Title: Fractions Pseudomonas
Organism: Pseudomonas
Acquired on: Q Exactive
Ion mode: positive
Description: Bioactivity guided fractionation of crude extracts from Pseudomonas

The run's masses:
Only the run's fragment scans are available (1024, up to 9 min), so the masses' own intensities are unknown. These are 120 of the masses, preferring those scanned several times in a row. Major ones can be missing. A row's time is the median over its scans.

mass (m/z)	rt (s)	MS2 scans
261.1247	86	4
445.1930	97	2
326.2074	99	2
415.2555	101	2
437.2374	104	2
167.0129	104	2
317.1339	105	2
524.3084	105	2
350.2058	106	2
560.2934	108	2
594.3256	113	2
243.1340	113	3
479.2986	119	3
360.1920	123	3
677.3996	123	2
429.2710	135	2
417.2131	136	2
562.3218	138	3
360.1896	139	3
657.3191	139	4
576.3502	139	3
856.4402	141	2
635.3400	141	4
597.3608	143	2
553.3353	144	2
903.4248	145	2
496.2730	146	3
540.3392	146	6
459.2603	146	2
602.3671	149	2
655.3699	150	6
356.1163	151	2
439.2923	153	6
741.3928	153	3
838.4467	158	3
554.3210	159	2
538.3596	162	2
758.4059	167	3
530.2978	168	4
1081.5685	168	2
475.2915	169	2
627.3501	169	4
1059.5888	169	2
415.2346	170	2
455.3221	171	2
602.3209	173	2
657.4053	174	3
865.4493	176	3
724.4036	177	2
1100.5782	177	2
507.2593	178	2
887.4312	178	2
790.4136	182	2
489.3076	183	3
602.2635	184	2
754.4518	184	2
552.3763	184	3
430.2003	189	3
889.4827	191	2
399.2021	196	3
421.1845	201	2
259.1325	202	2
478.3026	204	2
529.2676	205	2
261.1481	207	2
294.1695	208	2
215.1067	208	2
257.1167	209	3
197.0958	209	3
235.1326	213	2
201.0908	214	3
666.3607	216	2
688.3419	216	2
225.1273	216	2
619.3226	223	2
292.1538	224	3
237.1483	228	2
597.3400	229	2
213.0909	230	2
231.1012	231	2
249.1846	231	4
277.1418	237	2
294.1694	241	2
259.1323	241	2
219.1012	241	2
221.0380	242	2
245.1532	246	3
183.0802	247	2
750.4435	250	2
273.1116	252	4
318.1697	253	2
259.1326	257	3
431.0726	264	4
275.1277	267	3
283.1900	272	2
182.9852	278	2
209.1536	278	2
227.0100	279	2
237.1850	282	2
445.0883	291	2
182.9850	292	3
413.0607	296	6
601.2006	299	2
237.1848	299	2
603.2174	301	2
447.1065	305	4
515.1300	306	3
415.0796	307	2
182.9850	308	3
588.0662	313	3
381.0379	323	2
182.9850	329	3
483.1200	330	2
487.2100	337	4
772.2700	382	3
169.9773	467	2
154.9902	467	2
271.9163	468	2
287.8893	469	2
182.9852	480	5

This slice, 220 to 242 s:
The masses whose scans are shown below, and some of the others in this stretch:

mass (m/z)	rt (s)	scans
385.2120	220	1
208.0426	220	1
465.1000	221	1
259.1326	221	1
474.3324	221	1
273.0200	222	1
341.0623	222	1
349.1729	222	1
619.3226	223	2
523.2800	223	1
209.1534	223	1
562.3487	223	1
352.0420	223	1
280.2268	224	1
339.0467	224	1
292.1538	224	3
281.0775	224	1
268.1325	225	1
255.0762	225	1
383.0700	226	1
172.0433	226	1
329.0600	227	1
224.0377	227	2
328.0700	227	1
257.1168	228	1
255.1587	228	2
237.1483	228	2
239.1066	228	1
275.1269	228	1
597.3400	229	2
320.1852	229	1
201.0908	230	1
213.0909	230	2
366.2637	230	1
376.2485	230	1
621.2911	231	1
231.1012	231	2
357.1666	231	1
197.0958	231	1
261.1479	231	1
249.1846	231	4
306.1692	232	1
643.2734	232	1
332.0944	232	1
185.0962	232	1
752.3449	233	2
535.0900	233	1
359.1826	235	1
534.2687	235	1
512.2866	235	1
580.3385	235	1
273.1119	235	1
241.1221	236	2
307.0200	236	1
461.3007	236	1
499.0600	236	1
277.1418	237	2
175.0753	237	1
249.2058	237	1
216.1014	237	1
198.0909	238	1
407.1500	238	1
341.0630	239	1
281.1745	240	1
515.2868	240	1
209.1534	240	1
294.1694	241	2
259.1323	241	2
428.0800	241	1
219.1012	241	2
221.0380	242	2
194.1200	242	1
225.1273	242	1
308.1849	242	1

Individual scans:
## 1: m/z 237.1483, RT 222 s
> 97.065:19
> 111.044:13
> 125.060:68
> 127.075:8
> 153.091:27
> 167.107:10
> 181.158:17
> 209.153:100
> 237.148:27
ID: Composition C14H21O3+; not identified further. Estimated probability 1.00.
Annotated peaks: 97.065 C6H9O+; 111.044 C6H7O2+; 125.060 C7H9O2+; 127.075 C7H11O2+; 153.091 C9H13O2+ loss of C5H8O; 167.107 C10H15O2+ loss of C4H6O; 181.158 C12H21O+ loss of C2O2; 209.153 C13H21O2+ loss of CO; 237.148 precursor

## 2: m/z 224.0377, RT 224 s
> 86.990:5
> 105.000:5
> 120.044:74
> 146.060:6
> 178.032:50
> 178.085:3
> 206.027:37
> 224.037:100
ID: Likely Dihydroaeruginoic acid, O=C(O)C1CSC(c2ccccc2O)=N1 or a close isomer (C10H9NO3S, [M+H]+). Estimated probability 0.73. Likely class: Carboxylic acids and derivatives.
Annotated peaks: 86.990 C3H3OS+; 105.000 C3H5O2S+; 120.044 C7H6NO+; 146.060 C9H8NO+ loss of CH2O2S; 178.032 C9H8NOS+ loss of CH2O2; 206.027 C10H8NO2S+ loss of H2O; 224.037 precursor
Ranked candidates for C10H9NO3S [M+H]+: Dihydroaeruginoic acid, O=C(O)C1CSC(c2ccccc2O)=N1: 23%; other: 77%

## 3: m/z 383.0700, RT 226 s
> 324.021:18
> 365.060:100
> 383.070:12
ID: Mass differences fit H2O to 365.060. Formula candidates: C21H17Cl2N2O+ 0.21. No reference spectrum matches.

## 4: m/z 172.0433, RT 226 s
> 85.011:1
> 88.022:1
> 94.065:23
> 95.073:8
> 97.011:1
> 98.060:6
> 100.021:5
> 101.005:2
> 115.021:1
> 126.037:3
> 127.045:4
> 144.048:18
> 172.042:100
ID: Composition C7H10NO2S+; not identified further. Estimated probability 0.97.
Annotated peaks: 85.011 C4H5S+ loss of C3H5NO2; 88.022 C3H6NS+ loss of C4H4O2; 94.065 C6H8N+ loss of CH2O2S; 97.011 C5H5S+ loss of C2H5NO2; 98.060 C5H8NO+ loss of C2H2OS; 100.021 C4H6NS+ loss of C3H4O2; 101.005 C4H5OS+ loss of C3H5NO; 115.021 C5H7OS+ loss of C2H3NO; 126.037 C6H8NS+ loss of CH2O2; 144.048 C6H10NOS+ loss of CO; 172.042 precursor

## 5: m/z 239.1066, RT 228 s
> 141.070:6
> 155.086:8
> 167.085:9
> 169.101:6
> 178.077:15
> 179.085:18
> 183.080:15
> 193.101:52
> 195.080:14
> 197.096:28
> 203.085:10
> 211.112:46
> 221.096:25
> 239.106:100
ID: Composition C16H15O2+; not identified further. Estimated probability 1.00.
Annotated peaks: 141.070 C11H9+ loss of C5H6O2; 155.086 C12H11+ loss of C4H4O2; 167.085 C13H11+ loss of C3H4O2; 169.101 C13H13+ loss of C3H2O2; 178.077 C14H10+•; 179.085 C14H11+ loss of C2H4O2; 183.080 C13H11O+ loss of C3H4O; 193.101 C15H13+ loss of CH2O2; 195.080 C14H11O+ loss of C2H4O; 197.096 C14H13O+ loss of C2H2O; 203.085 C16H11+ loss of 2 H2O; 211.112 C15H15O+ loss of CO; 221.096 C16H13O+ loss of H2O; 239.106 precursor

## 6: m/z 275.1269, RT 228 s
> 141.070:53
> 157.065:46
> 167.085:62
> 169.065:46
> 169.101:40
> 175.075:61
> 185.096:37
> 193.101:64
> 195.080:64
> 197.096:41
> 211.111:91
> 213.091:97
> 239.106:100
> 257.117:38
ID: Composition C16H19O4+; not identified further. Estimated probability 1.00.
Annotated peaks: 141.070 C11H9+; 157.065 C11H9O+; 167.085 C13H11+; 169.065 C12H9O+; 169.101 C13H13+; 175.075 C11H11O2+; 185.096 C13H13O+ loss of C3H6O3; 193.101 C15H13+; 195.080 C14H11O+; 197.096 C14H13O+ loss of C2H6O3; 211.111 C15H15O+ loss of CH2O2 + H2O; 213.091 C14H13O2+ loss of C2H6O2; 239.106 C16H15O2+ loss of 2 H2O; 257.117 C16H17O3+ loss of H2O

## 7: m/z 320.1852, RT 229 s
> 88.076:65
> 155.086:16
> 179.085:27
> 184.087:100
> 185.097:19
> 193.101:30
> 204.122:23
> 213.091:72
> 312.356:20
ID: By mass alone: 155.086 C12H11+, 88.076 C4H10NO+. No confident formula. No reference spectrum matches.

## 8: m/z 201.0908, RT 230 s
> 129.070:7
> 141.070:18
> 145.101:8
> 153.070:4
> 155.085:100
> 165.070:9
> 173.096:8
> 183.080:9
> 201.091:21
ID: Composition C13H13O2+; not identified further. Estimated probability 1.00.
Annotated peaks: 129.070 C10H9+ loss of C3H4O2; 141.070 C11H9+ loss of C2H4O2; 145.101 C11H13+ loss of C2O2; 153.070 C12H9+ loss of CH4O2; 155.085 C12H11+ loss of CH2O2; 165.070 C13H9+ loss of 2 H2O; 173.096 C12H13O+ loss of CO; 183.080 C13H11O+ loss of H2O; 201.091 precursor

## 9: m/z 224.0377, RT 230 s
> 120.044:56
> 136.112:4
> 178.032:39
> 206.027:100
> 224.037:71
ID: [M+H]+ of C10H9NO3S; best candidate, uncertain: Dihydroaeruginoic acid, O=C(O)C1CSC(c2ccccc2O)=N1. Estimated probability 0.63.
Annotated peaks: 120.044 C7H6NO+; 178.032 C9H8NOS+ loss of CH2O2; 206.027 C10H8NO2S+ loss of H2O; 224.037 precursor
Ranked candidates for C10H9NO3S [M+H]+: Dihydroaeruginoic acid, O=C(O)C1CSC(c2ccccc2O)=N1: 63%; other: 37%

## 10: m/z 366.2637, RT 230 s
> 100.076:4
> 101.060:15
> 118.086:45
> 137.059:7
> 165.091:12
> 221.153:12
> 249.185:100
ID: Composition C21H36NO4+; not identified further. Estimated probability 1.00.
Annotated peaks: 100.076 C5H10NO+; 101.060 C5H9O2+; 118.086 C5H12NO2+; 137.059 C8H9O2+; 165.091 C10H13O2+; 221.153 C14H21O2+; 249.185 C16H25O2+

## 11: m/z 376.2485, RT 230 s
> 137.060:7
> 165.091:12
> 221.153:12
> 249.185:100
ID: Composition C22H34NO4+; not identified further. Estimated probability 1.00.
Annotated peaks: 137.060 C8H9O2+; 165.091 C10H13O2+; 221.153 C14H21O2+; 249.185 C16H25O2+

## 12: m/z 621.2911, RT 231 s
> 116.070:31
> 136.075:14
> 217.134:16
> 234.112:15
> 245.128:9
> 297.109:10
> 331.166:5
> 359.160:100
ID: Likely formula C33H40N4O8 ([M+H]+, ion C33H41N4O8+). Estimated probability 0.92. Likely class: Carboxylic acids and derivatives.
Annotated peaks: 116.070 C5H10NO2+; 136.075 C8H10NO+; 217.134 C13H17N2O+; 234.112 C13H16NO3+; 245.128 C14H17N2O2+; 297.109 C13H17N2O6+; 331.166 C18H23N2O4+; 359.160 C19H23N2O5+

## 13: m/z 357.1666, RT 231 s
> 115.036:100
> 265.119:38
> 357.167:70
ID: Ion formula probably C19H26NaO5+. Estimated probability 0.66.
Annotated peaks: 115.036 C3H8NaO3+; 265.119 C16H18NaO2+ loss of C3H8O3; 357.167 precursor

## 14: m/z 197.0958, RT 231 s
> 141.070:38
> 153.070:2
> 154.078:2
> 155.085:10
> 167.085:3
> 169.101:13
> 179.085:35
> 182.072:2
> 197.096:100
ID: Composition C14H13O+; not identified further. Estimated probability 1.00.
Annotated peaks: 141.070 C11H9+ loss of C3H4O; 153.070 C12H9+ loss of C2H4O; 155.085 C12H11+ loss of C2H2O; 167.085 C13H11+ loss of CH2O; 169.101 C13H13+ loss of CO; 179.085 C14H11+ loss of H2O; 197.096 precursor

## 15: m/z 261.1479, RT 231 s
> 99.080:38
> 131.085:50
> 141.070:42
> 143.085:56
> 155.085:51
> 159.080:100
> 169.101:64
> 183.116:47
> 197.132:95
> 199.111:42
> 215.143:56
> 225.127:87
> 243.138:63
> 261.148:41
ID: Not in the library, but it fragments like Damsin (C=C1C(=O)OC2C1CCC(C)C1CCC(=O)C12C) offset by +12.0000 = +C. Ion C16H21O3+, neutral C16H20O3. The scaffold is a hypothesis.
Annotated peaks: 131.085 C10H11+; 141.070 C11H9+; 143.085 C11H11+; 155.085 C12H11+; 159.080 C11H11O+; 169.101 C13H13+ loss of C3H8O3; 183.116 C14H15+ loss of C2H6O3; 197.132 C15H17+ loss of CH2O2 + H2O; 199.111 C14H15O+ loss of C2H6O2; 215.143 C15H19O+ loss of CH2O2; 225.127 C16H17O+ loss of 2 H2O; 243.138 C16H19O2+ loss of H2O; 261.148 precursor

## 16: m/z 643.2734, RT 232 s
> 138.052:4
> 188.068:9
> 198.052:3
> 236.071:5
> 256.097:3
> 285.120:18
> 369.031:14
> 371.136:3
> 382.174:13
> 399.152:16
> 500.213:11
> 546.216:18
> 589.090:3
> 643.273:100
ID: Comes out with scan 12, and the two masses fit one molecule, C33H40N4O8, as [M+H]+ there and [M+Na]+ here. So this ion is probably C33H40N4NaO8+.
Annotated peaks: 138.052 C5H9NNaO2+; 188.068 C9H11NNaO2+; 198.052 C10H9NNaO2+; 236.071 C15H10NO2+; 256.097 C15H14NO3+; 369.031 C15H10N2NaO8+; 382.174 C19H25N3NaO4+; 643.273 precursor

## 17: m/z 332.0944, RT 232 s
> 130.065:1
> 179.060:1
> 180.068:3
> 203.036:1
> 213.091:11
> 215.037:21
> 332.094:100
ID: Likely formula C20H14ClN3 ([M+H]+, ion C20H15ClN3+). Estimated probability 0.88.
Annotated peaks: 130.065 C9H8N+; 179.060 C12H7N2+; 180.068 C12H8N2+•; 215.037 C12H8ClN2+; 332.094 precursor
Ranked candidates for C20H14ClN3 [M+H]+: Clc1ccc2c(c1)[nH]c1c(Cc3c[nH]c4ccccc34)nccc12 (in silico): 9%; Clc1ccc2[nH]c3c(Cc4c[nH]c5ccccc45)nccc3c2c1 (in silico): 9%; 5-chloro-3-[4-(1H-indol-3-yl)-1H-pyrrol-3-yl]-1H-indole, Clc1ccc2[nH]cc(-c3c[nH]cc3-c3c[nH]c4ccccc34)c2c1: 3%; other: 79%

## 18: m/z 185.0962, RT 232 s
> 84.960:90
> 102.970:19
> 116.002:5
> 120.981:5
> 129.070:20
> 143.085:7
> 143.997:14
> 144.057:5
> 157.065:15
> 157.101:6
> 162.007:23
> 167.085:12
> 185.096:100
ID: Composition C13H13O+; not identified further.

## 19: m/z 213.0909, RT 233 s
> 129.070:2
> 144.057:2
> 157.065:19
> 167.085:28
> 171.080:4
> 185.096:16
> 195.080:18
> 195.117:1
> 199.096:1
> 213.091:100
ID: Composition C14H13O2+; not identified further. Estimated probability 1.00.
Annotated peaks: 129.070 C10H9+ loss of C4H4O2; 157.065 C11H9O+ loss of C3H4O; 167.085 C13H11+ loss of CH2O2; 171.080 C12H11O+ loss of C2H2O; 185.096 C13H13O+ loss of CO; 195.080 C14H11O+ loss of H2O; 213.091 precursor

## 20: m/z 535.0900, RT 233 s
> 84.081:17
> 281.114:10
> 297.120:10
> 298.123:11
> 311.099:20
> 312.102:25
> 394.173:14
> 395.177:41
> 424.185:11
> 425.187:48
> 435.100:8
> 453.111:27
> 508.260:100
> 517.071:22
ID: By mass alone: 84.081 C5H10N+. No confident formula. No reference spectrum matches.

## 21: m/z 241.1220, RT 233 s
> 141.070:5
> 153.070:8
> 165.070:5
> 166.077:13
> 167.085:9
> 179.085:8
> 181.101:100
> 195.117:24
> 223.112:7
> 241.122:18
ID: Composition C16H17O2+; not identified further. Estimated probability 1.00.
Annotated peaks: 141.070 C11H9+; 153.070 C12H9+ loss of C4H8O2; 165.070 C13H9+ loss of C3H8O2; 166.077 C13H10+•; 167.085 C13H11+ loss of C3H6O2; 179.085 C14H11+ loss of C2H6O2; 181.101 C14H13+ loss of C2H4O2; 195.117 C15H15+ loss of CH2O2; 223.112 C16H15O+ loss of H2O; 241.122 precursor

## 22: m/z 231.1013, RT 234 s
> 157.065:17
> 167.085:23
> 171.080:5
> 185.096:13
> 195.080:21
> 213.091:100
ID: Composition C14H15O3+; not identified further. Estimated probability 1.00.
Annotated peaks: 157.065 C11H9O+ loss of C3H6O2; 167.085 C13H11+ loss of CH2O2 + H2O; 171.080 C12H11O+ loss of C2H4O2; 185.096 C13H13O+ loss of CH2O2; 195.080 C14H11O+ loss of 2 H2O; 213.091 C14H13O2+ loss of H2O

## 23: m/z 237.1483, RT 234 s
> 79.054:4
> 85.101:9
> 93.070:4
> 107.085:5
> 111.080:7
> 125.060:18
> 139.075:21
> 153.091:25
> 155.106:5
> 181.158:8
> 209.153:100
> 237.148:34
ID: Composition C14H21O3+; not identified further. Estimated probability 1.00.
Annotated peaks: 79.054 C6H7+; 85.101 C6H13+; 93.070 C7H9+; 107.085 C8H11+; 111.080 C7H11O+; 125.060 C7H9O2+; 139.075 C8H11O2+ loss of C6H10O; 153.091 C9H13O2+ loss of C5H8O; 155.106 C9H15O2+ loss of C5H6O; 181.158 C12H21O+ loss of C2O2; 209.153 C13H21O2+ loss of CO; 237.148 precursor

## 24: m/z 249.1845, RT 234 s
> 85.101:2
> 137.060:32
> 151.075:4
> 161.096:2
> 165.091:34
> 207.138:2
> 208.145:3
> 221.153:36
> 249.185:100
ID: Composition C16H25O2+; not identified further. Estimated probability 1.00.
Annotated peaks: 85.101 C6H13+; 137.060 C8H9O2+; 151.075 C9H11O2+ loss of C7H14; 161.096 C11H13O+ loss of C5H12O; 165.091 C10H13O2+ loss of C6H12; 207.138 C13H19O2+ loss of C3H6; 221.153 C14H21O2+ loss of C2H4; 249.185 precursor

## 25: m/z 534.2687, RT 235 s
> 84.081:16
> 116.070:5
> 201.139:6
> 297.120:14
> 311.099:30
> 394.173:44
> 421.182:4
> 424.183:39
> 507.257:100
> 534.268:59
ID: Likely formula C27H37N5O5 ([M+Na]+, ion C27H37N5NaO5+). This ion alone may not settle the call. Estimated probability 0.72.
Annotated peaks: 84.081 C5H10N+; 116.070 C5H10NO2+; 201.139 C13H17N2+; 311.099 C15H16N2NaO4+; 394.173 C20H25N3NaO4+; 421.182 C21H26N4NaO4+; 424.183 C21H27N3NaO5+; 507.257 C26H36N4NaO5+ loss of HCN; 534.268 precursor

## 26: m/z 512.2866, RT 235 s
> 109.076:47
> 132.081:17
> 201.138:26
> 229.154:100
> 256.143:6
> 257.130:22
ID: Comes out with scan 25, and the two masses fit one molecule, C27H37N5O5, as [M+Na]+ there and [M+H]+ here. The ion is then C27H38N5O5+.
Annotated peaks: 109.076 C6H9N2+; 132.081 C9H10N+; 201.138 C13H17N2+; 229.154 C11H21N2O3+; 256.143 C15H18N3O+

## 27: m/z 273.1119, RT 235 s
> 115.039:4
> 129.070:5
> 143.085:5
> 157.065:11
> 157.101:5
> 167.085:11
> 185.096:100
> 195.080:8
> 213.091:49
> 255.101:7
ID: Composition C16H17O4+; not identified further. Estimated probability 1.00.
Annotated peaks: 115.039 C5H7O3+; 129.070 C10H9+; 143.085 C11H11+; 157.065 C11H9O+; 157.101 C12H13+; 167.085 C13H11+; 185.096 C13H13O+ loss of C3H4O3; 195.080 C14H11O+ loss of C2H6O3; 213.091 C14H13O2+ loss of C2H4O2; 255.101 C16H15O3+ loss of H2O

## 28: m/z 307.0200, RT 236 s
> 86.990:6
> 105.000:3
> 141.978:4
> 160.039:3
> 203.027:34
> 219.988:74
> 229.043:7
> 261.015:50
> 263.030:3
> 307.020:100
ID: Likely formula C13H10N2O3S2 ([M+H]+, ion C13H11N2O3S2+). Estimated probability 1.00. Likely class: Carboxylic acids and derivatives.
Annotated peaks: 86.990 C3H3OS+; 105.000 C3H5O2S+; 141.978 C5H4NS2+; 160.039 C9H6NO2+; 203.027 C10H7N2OS+; 219.988 C10H6NOS2+ loss of C3H5NO2; 229.043 C12H9N2OS+ loss of CH2O2S; 261.015 C12H9N2OS2+ loss of CH2O2; 263.030 C12H11N2OS2+ loss of CO2; 307.020 precursor
Ranked candidates for C13H10N2O3S2 [M+H]+: O=C(O)C1CSC(c2csc(-c3ccccc3O)n2)=N1: 54%; C=COc1ccc2nc(C3=NC(C(=O)O)CS3)sc2c1: 6%; O=C(O)C1CSC(C=Cc2nc3ccc(O)cc3s2)=N1: 3%; other: 37%

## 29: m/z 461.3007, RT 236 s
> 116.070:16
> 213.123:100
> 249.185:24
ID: Composition C26H41N2O5+; not identified further. Estimated probability 0.98. Likely class: Carboxylic acids and derivatives.
Annotated peaks: 116.070 C5H10NO2+; 213.123 C10H17N2O3+; 249.185 C16H25O2+

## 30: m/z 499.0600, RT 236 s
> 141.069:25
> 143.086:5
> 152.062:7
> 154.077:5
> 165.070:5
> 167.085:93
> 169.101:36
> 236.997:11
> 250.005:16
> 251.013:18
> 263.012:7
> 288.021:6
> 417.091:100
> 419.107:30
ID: By mass alone: 169.101 C13H13+, 141.069 C11H9+. No confident formula. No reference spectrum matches.

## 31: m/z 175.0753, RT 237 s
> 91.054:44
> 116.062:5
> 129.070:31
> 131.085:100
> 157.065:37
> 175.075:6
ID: Composition C11H11O2+; not identified further. Estimated probability 1.00.
Annotated peaks: 91.054 C7H7+ loss of C4H4O2; 129.070 C10H9+ loss of CH2O2; 131.085 C10H11+ loss of CO2; 157.065 C11H9O+ loss of H2O; 175.075 precursor

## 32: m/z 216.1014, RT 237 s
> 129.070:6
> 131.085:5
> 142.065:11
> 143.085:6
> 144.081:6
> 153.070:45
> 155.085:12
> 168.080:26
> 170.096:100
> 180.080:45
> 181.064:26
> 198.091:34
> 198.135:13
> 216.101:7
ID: Likely formula C13H13NO2 ([M+H]+, ion C13H14NO2+). Estimated probability 0.91.
Annotated peaks: 129.070 C10H9+ loss of C3H5NO2; 131.085 C10H11+ loss of C3H3NO2; 142.065 C10H8N+ loss of C3H6O2; 143.085 C11H11+ loss of C2H3NO2; 144.081 C10H10N+ loss of C3H4O2; 153.070 C12H9+ loss of CH5NO2; 155.085 C12H11+ loss of CH3NO2; 168.080 C12H10N+ loss of CH4O2; 170.096 C12H12N+ loss of CH2O2; 180.080 C13H10N+ loss of 2 H2O; 181.064 C13H9O+ loss of H2O + NH3; 198.091 C13H12NO+ loss of H2O; 216.101 precursor

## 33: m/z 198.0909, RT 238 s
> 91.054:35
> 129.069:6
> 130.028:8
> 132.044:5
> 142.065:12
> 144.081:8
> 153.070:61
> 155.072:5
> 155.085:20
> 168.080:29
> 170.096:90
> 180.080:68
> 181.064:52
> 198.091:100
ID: Elutes with scan 32, and together they fit one molecule, C13H13NO2, as [M+H]+ there and [M+H-H2O]+ here. The ion is then C13H12NO+.
Annotated peaks: 91.054 C7H7+; 129.069 C10H9+ loss of C3H3NO; 132.044 C8H6NO+ loss of C5H6; 142.065 C10H8N+ loss of C3H4O; 144.081 C10H10N+ loss of C3H2O; 153.070 C12H9+ loss of CH3NO; 155.085 C12H11+ loss of HNCO; 168.080 C12H10N+ loss of CH2O; 170.096 C12H12N+ loss of CO; 180.080 C13H10N+ loss of H2O; 181.064 C13H9O+ loss of NH3; 198.091 precursor

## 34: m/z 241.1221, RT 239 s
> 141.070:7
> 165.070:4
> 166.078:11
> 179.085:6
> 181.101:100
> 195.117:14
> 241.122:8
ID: Composition C16H17O2+; not identified further. Estimated probability 1.00.
Annotated peaks: 141.070 C11H9+; 165.070 C13H9+ loss of C3H8O2; 166.078 C13H10+•; 179.085 C14H11+ loss of C2H6O2; 181.101 C14H13+ loss of C2H4O2; 195.117 C15H15+ loss of CH2O2; 241.122 precursor

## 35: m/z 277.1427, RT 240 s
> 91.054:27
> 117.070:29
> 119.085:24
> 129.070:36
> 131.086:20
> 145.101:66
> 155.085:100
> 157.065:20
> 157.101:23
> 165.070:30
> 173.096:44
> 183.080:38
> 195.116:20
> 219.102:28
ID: Composition C16H21O4+; not identified further. Estimated probability 0.99.
Annotated peaks: 91.054 C7H7+; 117.070 C9H9+; 119.085 C9H11+; 129.070 C10H9+; 131.086 C10H11+; 145.101 C11H13+; 155.085 C12H11+; 157.065 C11H9O+; 157.101 C12H13+; 165.070 C13H9+; 173.096 C12H13O+; 183.080 C13H11O+; 195.116 C15H15+; 219.102 C13H15O3+ loss of C3H6O

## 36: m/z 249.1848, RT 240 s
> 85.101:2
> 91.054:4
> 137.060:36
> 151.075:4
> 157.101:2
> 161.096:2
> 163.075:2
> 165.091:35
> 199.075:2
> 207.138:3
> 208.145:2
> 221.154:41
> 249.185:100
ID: Likely formula C16H24O2 ([M+H]+, ion C16H25O2+). Estimated probability 0.70.
Annotated peaks: 85.101 C6H13+; 91.054 C7H7+; 137.060 C8H9O2+; 151.075 C9H11O2+ loss of C7H14; 161.096 C11H13O+ loss of C5H12O; 163.075 C10H11O2+ loss of C6H14; 165.091 C10H13O2+ loss of C6H12; 207.138 C13H19O2+ loss of C3H6; 221.154 C14H21O2+ loss of C2H4; 249.185 precursor
Ranked candidates for C16H24O2 [M+H]+: 2-hexyl-6-methoxy-4-prop-2-enylphenol, C=CCc1cc(CCCCCC)c(O)c(OC)c1: 23%; 3-hexyl-2-methoxy-4-prop-2-enylphenol, C=CCc1ccc(O)c(OC)c1CCCCCC: 4%; other: 73%

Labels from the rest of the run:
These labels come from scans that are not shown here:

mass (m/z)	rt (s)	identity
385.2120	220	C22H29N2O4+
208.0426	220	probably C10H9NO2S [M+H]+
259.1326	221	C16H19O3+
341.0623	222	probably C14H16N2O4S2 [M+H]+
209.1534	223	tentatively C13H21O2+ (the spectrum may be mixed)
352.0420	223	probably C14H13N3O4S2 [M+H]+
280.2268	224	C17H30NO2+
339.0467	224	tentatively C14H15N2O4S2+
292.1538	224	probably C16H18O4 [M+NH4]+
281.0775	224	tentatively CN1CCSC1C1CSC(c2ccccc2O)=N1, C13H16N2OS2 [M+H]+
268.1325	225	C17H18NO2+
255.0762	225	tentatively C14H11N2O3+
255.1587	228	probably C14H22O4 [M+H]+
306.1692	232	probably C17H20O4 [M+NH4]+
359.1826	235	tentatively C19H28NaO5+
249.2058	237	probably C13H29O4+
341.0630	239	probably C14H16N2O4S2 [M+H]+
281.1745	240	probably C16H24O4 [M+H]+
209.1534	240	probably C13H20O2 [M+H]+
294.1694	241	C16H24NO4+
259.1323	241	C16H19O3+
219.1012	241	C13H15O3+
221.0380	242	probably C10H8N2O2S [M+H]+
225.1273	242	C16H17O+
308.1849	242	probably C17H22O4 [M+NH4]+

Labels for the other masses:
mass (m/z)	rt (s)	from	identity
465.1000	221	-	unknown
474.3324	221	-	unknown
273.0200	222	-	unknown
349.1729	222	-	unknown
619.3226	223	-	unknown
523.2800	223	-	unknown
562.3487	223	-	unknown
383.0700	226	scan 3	unknown
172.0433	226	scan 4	C7H10NO2S+
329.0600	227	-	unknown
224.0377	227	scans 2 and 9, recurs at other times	likely Dihydroaeruginoic acid or an isomer, C10H9NO3S [M+H]+ (perhaps background, or a peak's tail)
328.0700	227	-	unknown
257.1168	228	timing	probably [M+H-H2O]+ of the molecule that gives 292.1538 (C16H18O4)
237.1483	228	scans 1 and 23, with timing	probably [M+H-H2O]+ of the molecule that gives 255.1587 (C14H22O4)
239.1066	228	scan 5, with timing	probably [M+H-2H2O]+ of the molecule that gives 292.1538 (C16H18O4)
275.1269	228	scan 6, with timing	probably [M+H]+ of the molecule that gives 292.1538 (C16H18O4)
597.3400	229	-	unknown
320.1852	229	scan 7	unknown
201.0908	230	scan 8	C13H13O2+
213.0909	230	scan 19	C14H13O2+
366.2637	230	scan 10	C21H36NO4+
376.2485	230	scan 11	C22H34NO4+
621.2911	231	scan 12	probably C33H40N4O8 [M+H]+
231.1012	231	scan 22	C14H15O3+
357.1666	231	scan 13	tentatively C19H26NaO5+
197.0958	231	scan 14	C14H13O+
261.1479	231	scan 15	C16H21O3+
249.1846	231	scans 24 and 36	probably C16H24O2 [M+H]+
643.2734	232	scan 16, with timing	probably [M+Na]+ of the molecule that gives 621.2911 (C33H40N4O8)
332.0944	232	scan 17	probably C20H14ClN3 [M+H]+
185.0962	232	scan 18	probably C13H13O+
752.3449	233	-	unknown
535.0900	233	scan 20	unknown
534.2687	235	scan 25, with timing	probably [M+Na]+ of the molecule that gives 512.2866 (C27H37N5O5)
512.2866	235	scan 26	probably C27H37N5O5 [M+H]+
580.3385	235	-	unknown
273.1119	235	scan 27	C16H17O4+
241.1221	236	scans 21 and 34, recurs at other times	C16H17O2+ (perhaps background, or a peak's tail)
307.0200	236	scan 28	probably C13H10N2O3S2 [M+H]+
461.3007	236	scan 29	C26H41N2O5+
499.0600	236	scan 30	unknown
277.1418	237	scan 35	C16H21O4+
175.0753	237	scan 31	C11H11O2+
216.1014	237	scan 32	probably C13H13NO2 [M+H]+
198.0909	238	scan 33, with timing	probably [M+H-H2O]+ of the molecule that gives 216.1014 (C13H13NO2)
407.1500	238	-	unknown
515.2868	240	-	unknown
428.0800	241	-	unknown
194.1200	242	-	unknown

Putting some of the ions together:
- At 224 s, 4 masses probably come from one molecule, C16H18O4: 292.1538 [M+NH4]+, 275.1269 [M+H]+, 257.1168 [M+H-H2O]+ and 239.1066 [M+H-2H2O]+.
- At 228 s, 2 masses probably come from one molecule, C14H22O4: 255.1587 [M+H]+ and 237.1483 [M+H-H2O]+.
- At 231 s, 2 masses probably come from one molecule, C33H40N4O8: 621.2911 [M+H]+ and 643.2734 [M+Na]+.
- At 235 s, 2 masses probably come from one molecule, C27H37N5O5: 512.2866 [M+H]+ and 534.2687 [M+Na]+.
- At 237 s, 2 masses probably come from one molecule, C13H13NO2: 216.1014 [M+H]+ and 198.0909 [M+H-H2O]+.